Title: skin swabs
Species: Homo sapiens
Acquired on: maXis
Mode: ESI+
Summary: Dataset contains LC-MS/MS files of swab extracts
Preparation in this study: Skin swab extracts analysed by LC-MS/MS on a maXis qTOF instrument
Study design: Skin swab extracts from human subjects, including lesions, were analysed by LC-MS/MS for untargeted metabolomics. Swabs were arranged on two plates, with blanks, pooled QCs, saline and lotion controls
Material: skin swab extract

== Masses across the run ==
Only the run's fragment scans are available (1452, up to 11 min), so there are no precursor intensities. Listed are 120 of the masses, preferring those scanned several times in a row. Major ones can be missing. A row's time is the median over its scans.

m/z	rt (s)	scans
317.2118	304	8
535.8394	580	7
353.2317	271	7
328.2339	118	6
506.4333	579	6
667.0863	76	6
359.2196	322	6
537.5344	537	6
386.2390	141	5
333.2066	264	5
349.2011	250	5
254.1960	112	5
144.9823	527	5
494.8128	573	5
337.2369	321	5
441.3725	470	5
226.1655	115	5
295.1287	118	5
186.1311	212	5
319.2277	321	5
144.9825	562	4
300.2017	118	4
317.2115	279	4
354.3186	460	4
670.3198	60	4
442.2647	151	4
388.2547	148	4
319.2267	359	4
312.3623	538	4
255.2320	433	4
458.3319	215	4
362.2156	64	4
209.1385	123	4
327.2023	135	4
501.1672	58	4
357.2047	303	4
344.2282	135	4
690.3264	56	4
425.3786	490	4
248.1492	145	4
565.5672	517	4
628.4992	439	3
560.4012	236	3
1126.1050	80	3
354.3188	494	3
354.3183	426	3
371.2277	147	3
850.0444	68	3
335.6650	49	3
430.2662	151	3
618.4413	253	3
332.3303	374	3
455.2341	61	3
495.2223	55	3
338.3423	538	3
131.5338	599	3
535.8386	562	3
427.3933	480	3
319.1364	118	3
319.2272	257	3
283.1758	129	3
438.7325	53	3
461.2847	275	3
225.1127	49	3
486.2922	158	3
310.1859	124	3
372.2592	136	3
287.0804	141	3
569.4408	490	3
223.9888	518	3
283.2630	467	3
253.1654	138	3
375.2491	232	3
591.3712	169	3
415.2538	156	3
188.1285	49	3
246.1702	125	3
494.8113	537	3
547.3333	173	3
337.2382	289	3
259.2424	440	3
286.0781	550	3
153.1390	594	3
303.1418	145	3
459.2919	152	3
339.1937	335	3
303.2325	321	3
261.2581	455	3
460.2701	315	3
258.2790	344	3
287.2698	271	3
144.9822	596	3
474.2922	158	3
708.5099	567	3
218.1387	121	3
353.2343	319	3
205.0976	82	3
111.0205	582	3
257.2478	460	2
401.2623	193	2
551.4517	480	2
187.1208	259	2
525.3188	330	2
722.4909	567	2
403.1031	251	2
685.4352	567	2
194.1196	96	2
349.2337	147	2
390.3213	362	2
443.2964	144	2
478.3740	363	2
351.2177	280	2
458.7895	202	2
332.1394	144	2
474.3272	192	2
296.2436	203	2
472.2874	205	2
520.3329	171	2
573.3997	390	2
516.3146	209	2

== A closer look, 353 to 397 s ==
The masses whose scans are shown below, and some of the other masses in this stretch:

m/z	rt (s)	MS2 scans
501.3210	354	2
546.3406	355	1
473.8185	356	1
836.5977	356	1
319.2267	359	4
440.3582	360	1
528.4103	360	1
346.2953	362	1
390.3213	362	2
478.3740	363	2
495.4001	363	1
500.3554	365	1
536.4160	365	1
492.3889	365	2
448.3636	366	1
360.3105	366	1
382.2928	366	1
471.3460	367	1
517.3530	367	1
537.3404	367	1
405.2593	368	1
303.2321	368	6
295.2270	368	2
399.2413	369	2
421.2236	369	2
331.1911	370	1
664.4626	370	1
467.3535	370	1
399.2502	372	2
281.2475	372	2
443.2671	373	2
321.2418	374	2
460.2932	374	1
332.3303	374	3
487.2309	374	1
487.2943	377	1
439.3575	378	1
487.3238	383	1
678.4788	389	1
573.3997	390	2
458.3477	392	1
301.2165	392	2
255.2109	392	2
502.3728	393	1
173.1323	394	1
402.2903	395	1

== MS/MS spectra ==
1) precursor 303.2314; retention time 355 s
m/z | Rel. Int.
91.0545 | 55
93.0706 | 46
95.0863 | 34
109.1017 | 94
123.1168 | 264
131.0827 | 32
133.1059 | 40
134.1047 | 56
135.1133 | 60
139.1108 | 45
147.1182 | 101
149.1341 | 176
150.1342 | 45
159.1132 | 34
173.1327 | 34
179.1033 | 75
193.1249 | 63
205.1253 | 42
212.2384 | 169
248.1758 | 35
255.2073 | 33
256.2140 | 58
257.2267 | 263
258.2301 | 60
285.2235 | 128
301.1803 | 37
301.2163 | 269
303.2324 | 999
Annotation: Ion formula C20H31O2+; adduct and structure open. Confidence 1.00. Likely class: Prenol lipids.
Peak formulas, by exact mass: m/z 303.2324 precursor; m/z 285.2235 C20H29O+ (H2O lost); m/z 257.2267 C19H29+ (CH2O2 lost); m/z 173.1327 C13H17+; m/z 149.1341 C11H17+; m/z 147.1182 C11H15+; m/z 139.1108 C9H15O+; m/z 123.1168 C9H15+; m/z 109.1017 C8H13+; m/z 95.0863 C7H11+; m/z 93.0706 C7H9+; m/z 91.0545 C7H7+

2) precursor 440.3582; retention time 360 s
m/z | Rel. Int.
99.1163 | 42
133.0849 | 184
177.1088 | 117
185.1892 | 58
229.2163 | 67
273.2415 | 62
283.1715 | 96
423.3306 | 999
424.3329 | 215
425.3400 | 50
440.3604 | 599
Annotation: Mass differences fit NH3 to 423.3306.

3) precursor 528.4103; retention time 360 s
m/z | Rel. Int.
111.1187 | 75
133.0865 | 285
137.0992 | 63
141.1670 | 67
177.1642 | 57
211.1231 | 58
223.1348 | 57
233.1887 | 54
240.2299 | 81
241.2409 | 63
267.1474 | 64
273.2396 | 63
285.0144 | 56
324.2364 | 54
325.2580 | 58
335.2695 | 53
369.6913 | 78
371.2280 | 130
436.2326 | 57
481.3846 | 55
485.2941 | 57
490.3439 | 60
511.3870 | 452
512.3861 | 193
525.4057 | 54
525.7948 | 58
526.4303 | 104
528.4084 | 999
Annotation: Tentative composition C26H58NO9+.

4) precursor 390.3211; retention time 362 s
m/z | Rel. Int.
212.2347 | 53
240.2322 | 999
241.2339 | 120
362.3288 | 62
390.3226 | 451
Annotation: C21H44NO5+; most likely C21H43NO5 as [M+H]+. No structure assigned. Confidence 0.82.
Peak formulas, by exact mass: m/z 390.3226 precursor; m/z 362.3288 C20H44NO4+ (CO lost); m/z 240.2322 C15H30NO+; m/z 212.2347 C14H30N+
Chance of each structure for C21H43NO5 [M+H]+: CCCCCCCCCCCCN(C=O)CCOCCOCCOCCO (in silico), p=23%; something else, p=77%

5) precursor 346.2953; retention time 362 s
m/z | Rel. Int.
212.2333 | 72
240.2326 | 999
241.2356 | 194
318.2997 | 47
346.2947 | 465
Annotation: C19H40NO4+; most likely C19H39NO4 as [M+H]+. No structure assigned. Confidence 0.82.
Peak formulas, by exact mass: m/z 346.2947 precursor; m/z 318.2997 C18H40NO3+ (CO lost); m/z 240.2326 C15H30NO+
Chance of each structure for C19H39NO4 [M+H]+: CCCCCCCCCCCCN(C=O)CCOCCOCCO (in silico), p=15%; something else, p=85%

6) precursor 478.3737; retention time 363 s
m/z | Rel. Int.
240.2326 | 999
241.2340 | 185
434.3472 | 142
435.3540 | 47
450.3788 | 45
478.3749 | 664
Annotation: Tentative formulas, best first: C25H52NO7+, score 0.30.

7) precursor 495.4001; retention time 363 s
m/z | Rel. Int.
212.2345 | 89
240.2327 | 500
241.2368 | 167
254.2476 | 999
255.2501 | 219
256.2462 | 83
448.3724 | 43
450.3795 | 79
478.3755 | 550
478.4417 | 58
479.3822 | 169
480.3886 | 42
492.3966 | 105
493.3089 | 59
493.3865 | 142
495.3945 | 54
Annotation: Mass differences fit NH3 to 478.3755.

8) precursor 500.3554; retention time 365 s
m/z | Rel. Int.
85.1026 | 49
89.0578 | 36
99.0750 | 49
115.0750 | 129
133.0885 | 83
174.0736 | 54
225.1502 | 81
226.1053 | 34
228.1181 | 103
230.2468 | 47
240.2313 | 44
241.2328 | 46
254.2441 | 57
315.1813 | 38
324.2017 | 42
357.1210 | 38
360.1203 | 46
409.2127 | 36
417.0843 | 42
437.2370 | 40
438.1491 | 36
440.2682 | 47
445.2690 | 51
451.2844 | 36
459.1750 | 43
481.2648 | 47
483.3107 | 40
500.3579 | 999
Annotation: Low-mass fragments fit 89.0578 C4H9O2+, 85.1026 C6H13+.

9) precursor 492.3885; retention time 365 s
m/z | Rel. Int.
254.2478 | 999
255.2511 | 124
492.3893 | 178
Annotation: Tentative composition C26H54NO7+. Confidence 0.68.
Peak formulas, by exact mass: m/z 492.3893 precursor; m/z 254.2478 C16H32NO+

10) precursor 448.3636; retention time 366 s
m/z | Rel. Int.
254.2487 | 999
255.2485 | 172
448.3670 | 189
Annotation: Tentative formulas, best first: C24H50NO6+, score 0.52. Top candidate: [M+NH4]+ of C24H46O6.

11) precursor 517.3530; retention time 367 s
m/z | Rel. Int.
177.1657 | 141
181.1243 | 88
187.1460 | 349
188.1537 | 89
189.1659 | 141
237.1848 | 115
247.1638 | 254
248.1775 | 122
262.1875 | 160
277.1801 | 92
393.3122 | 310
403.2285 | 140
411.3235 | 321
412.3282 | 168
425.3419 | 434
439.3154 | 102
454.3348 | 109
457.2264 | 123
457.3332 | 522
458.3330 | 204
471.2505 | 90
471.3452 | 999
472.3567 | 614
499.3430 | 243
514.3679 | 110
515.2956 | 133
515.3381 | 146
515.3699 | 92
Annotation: Ion formula C31H49O6+; adduct and structure open. Confidence 0.99.
Peak formulas, by exact mass: m/z 499.3430 C31H47O5+ (H2O lost); m/z 471.3452 C30H47O4+ (CH2O2 lost); m/z 457.3332 C29H45O4+ (C2H4O2 lost); m/z 439.3154 C29H43O3+ (C2H6O3 lost); m/z 425.3419 C29H45O2+ (C2H4O4 lost); m/z 411.3235 C28H43O2+; m/z 393.3122 C28H41O+; m/z 277.1801 C17H25O3+; m/z 237.1848 C15H25O2+; m/z 187.1460 C14H19+

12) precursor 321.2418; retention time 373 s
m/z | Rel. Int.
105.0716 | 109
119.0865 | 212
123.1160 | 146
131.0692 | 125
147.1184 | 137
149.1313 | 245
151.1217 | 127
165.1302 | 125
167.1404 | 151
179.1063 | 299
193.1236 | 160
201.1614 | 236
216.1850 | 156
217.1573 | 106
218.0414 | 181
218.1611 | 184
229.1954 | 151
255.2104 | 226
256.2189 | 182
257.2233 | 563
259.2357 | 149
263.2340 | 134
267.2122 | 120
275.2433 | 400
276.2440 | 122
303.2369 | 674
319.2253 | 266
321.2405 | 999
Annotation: C20H33O3+; most likely C20H32O3 as [M+H]+. No structure assigned. Confidence 0.73.
Peak formulas, by exact mass: m/z 321.2405 precursor; m/z 267.2122 C20H27+ (3 H2O lost); m/z 263.2340 C18H31O+ (C2H2O2 lost); m/z 257.2233 C19H29+ (CH2O2 + H2O lost); m/z 255.2104 C19H27+; m/z 229.1954 C17H25+ (C3H8O3 lost); m/z 217.1573 C15H21O+; m/z 201.1614 C15H21+; m/z 193.1236 C12H17O2+; m/z 179.1063 C11H15O2+; m/z 149.1313 C11H17+; m/z 147.1184 C11H15+; m/z 131.0692 C6H11O3+; m/z 123.1160 C9H15+; m/z 119.0865 C9H11+; m/z 105.0716 C8H9+
Chance of each structure for C20H32O3 [M+H]+: CC1(C)CCCC2(C)C1CCC13COC(=O)C(CCC21)C3CO, p=9%; mulinolic acid, CC(C)C1CCC2C3C=CC(C)(O)CCC3(C)CCC12C(=O)O, p=3%; something else, p=88%

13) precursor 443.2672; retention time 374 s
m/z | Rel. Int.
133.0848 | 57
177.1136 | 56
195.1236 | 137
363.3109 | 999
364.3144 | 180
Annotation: Likely CCCCCCCCCCCCOCCOCCOCCOCCOS(=O)(=O)O or a close isomer (C20H42O8S, [M+H]+). Confidence 0.74. Likely class: Organic sulfuric acids and derivatives.
Peak formulas, by exact mass: m/z 363.3109 C20H43O5+ (SO3 lost); m/z 195.1236 C8H19O5+; m/z 177.1136 C8H17O4+; m/z 133.0848 C6H13O3+

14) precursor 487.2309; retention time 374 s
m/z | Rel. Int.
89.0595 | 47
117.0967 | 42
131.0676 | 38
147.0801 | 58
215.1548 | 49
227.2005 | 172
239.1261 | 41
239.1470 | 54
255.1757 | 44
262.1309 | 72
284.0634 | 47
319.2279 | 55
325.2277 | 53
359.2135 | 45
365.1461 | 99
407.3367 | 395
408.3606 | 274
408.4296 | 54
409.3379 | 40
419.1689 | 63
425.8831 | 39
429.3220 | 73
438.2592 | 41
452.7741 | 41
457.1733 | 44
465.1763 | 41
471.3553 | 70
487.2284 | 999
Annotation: Elutes with scan 13, and the two masses fit one molecule, C20H42O8S, as [M+H]+ there and [M+2Na-H]+ here. Going by this scan only: Mass differences fit C5H8 to 419.1689. Low-mass fragments fit 89.0595 C4H9O2+.

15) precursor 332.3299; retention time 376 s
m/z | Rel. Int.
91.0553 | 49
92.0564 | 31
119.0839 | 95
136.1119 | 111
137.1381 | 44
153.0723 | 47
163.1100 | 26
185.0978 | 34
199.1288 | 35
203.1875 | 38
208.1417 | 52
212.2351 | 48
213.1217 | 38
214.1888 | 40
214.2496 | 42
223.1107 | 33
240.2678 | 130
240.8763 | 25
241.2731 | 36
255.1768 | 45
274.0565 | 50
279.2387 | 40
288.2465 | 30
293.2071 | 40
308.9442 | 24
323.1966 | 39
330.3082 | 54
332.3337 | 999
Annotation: Tentative composition C23H42N+.

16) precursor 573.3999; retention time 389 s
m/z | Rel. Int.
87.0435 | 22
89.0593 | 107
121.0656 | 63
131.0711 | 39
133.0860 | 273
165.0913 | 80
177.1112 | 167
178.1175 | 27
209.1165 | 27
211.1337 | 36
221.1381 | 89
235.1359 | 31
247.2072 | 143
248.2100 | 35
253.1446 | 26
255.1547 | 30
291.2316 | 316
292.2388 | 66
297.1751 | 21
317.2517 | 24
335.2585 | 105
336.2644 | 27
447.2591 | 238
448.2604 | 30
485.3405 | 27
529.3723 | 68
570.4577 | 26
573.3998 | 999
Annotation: C31H57O9+; most likely C31H56O9 as [M+H]+. No structure assigned. Confidence 0.80.
Peak formulas, by exact mass: m/z 573.3998 precursor; m/z 529.3723 C29H53O8+ (C2H4O lost); m/z 447.2591 C22H39O9+; m/z 335.2585 C21H35O3+; m/z 291.2316 C19H31O2+; m/z 253.1446 C14H21O4+; m/z 247.2072 C17H27O+; m/z 211.1337 C12H19O3+; m/z 209.1165 C12H17O3+; m/z 165.0913 C10H13O2+; m/z 131.0711 C6H11O3+; m/z 121.0656 C8H9O+; m/z 87.0435 C4H7O2+
Chance of each structure for C31H56O9 [M+H]+: CCCCCCC(C)(C)c1ccc(OCCOCCOCCOCCOCCOCCOCCOCCO)cc1, p=18%; CCCCCCCCCc1ccc(OCCOCCOCCOCCOCCOCCOCCOCCO)cc1, p=15%; something else, p=67%

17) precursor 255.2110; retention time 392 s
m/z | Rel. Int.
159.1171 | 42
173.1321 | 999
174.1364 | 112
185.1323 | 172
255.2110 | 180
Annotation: Ion formula C19H27+; adduct and structure open. Possibly formed in the source. Confidence 1.00.
Peak formulas, by exact mass: m/z 255.2110 precursor; m/z 185.1323 C14H17+ (C5H10 lost); m/z 173.1321 C13H17+ (C6H10 lost); m/z 159.1171 C12H15+ (C7H12 lost)

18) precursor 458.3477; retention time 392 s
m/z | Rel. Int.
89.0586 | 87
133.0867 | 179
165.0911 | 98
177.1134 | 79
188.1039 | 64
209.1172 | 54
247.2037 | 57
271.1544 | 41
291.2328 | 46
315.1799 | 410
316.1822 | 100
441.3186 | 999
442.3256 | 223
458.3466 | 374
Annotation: C25H48NO6+; most likely C25H44O6 as [M+NH4]+. No structure assigned. Confidence 0.95. Likely class: Benzene and substituted derivatives.
Peak formulas, by exact mass: m/z 458.3466 precursor; m/z 441.3186 C25H45O6+ (NH3 lost); m/z 315.1799 C16H27O6+; m/z 271.1544 C14H23O5+; m/z 247.2037 C17H27O+; m/z 209.1172 C12H17O3+; m/z 165.0911 C10H13O2+
Chance of each structure for C25H44O6 [M+NH4]+: CCCCCCC(C)(C)c1ccc(OCCOCCOCCOCCOCCO)cc1, p=50%; CCCCCCCCCc1ccc(OCCOCCOCCOCCOCCO)cc1, p=6%; CCC(C)CCC(CC)c1ccc(OCCOCCOCCOCCOCCO)cc1, p=4%; CCCCCC(C)(CC)c1ccc(OCCOCCOCCOCCOCCO)cc1, p=4%; something else, p=36%

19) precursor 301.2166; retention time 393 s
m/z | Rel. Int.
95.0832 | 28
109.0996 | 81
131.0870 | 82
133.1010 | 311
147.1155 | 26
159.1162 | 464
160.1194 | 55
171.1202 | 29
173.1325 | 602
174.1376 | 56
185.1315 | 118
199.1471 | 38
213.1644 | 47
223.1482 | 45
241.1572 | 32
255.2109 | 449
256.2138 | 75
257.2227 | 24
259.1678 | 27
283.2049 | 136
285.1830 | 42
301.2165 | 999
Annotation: Ion formula C20H29O2+; adduct and structure open. Confidence 1.00. Likely class: Prenol lipids.
Peak formulas, by exact mass: m/z 301.2165 precursor; m/z 285.1830 C19H25O2+ (CH4 lost); m/z 283.2049 C20H27O+ (H2O lost); m/z 259.1678 C17H23O2+ (C3H6 lost); m/z 255.2109 C19H27+ (CH2O2 lost); m/z 241.1572 C17H21O+ (C3H8O lost); m/z 223.1482 C17H19+; m/z 213.1644 C16H21+ (C4H8O2 lost); m/z 199.1471 C15H19+; m/z 185.1315 C14H17+; m/z 173.1325 C13H17+; m/z 159.1162 C12H15+; m/z 147.1155 C11H15+; m/z 133.1010 C10H13+; m/z 131.0870 C10H11+; m/z 109.0996 C8H13+

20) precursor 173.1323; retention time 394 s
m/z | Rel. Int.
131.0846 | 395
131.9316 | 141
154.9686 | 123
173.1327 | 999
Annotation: Ion formula C13H17+; adduct and structure open. Possibly formed in the source. Confidence 0.95.
Peak formulas, by exact mass: m/z 173.1327 precursor; m/z 131.0846 C10H11+ (C3H6 lost)

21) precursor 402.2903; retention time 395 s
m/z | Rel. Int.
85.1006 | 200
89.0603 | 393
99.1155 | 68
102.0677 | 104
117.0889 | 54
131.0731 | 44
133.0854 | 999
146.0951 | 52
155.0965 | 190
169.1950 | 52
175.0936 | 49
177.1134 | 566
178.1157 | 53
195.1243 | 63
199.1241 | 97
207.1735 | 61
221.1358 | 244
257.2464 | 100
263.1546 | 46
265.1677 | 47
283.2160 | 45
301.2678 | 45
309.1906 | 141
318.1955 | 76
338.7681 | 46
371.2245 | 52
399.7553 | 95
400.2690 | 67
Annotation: Low-mass fragments fit 169.1950 C12H25+, 99.1155 C7H15+, 89.0603 C4H9O2+, 85.1006 C6H13+.

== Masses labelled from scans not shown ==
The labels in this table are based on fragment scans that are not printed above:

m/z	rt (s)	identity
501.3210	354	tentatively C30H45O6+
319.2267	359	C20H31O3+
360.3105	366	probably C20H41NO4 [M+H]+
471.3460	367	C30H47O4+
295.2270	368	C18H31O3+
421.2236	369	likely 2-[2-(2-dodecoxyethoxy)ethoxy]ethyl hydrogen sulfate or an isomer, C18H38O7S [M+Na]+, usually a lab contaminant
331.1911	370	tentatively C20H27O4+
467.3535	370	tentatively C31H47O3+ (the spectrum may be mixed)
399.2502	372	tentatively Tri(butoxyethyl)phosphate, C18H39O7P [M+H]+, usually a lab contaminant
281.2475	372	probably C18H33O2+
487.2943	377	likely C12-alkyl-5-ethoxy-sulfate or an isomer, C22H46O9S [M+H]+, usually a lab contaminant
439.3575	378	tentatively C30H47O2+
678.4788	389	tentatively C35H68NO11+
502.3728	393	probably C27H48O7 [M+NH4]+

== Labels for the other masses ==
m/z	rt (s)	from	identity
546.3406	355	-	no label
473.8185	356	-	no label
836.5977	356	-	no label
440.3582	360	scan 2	no label
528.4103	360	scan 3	tentatively C26H58NO9+
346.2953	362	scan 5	probably C19H39NO4 [M+H]+
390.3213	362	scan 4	probably C21H43NO5 [M+H]+
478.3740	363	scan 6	no label
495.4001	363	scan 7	no label
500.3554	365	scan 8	no label
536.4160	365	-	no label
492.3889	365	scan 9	tentatively C26H54NO7+
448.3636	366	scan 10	no label
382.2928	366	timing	probably [M+Na]+ of the molecule that gives 360.3105 (C20H41NO4)
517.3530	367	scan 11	C31H49O6+
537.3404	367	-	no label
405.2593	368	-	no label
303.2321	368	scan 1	C20H31O2+
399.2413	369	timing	probably [M+H]+ of the molecule that gives 421.2236 (C18H38O7S), usually a lab contaminant
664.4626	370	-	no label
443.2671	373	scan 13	likely CCCCCCCCCCCCOCCOCCOCCOCCOS(=O)(=O)O or an isomer, C20H42O8S [M+H]+, usually a lab contaminant
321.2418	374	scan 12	probably C20H32O3 [M+H]+
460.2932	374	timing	probably [M+NH4]+ of the molecule that gives 443.2671 (likely CCCCCCCCCCCCOCCOCCOCCOCCOS(=O)(=O)O or an isomer), usually a lab contaminant
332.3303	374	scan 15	tentatively C23H42N+
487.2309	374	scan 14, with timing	probably [M+2Na-H]+ of the molecule that gives 443.2671 (likely CCCCCCCCCCCCOCCOCCOCCOCCOS(=O)(=O)O or an isomer), usually a lab contaminant
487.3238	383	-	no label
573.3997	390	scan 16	probably C31H56O9 [M+H]+
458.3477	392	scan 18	probably C25H44O6 [M+NH4]+
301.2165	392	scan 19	C20H29O2+
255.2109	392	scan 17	C19H27+
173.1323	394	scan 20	C13H17+
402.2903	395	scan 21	no label

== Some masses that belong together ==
- At 366 s, 2 masses probably come from one molecule, C20H41NO4: 360.3105 [M+H]+ and 382.2928 [M+Na]+.
- At 369 s, 2 masses probably come from one molecule, likely 2-[2-(2-dodecoxyethoxy)ethoxy]ethyl hydrogen sulfate or an isomer (C18H38O7S), usually a lab contaminant: 421.2236 [M+Na]+ and 399.2413 [M+H]+.
- At 373 s, 3 masses probably come from one molecule, likely CCCCCCCCCCCCOCCOCCOCCOCCOS(=O)(=O)O or an isomer (C20H42O8S), usually a lab contaminant: 443.2671 [M+H]+, 460.2932 [M+NH4]+ and 487.2309 [M+2Na-H]+.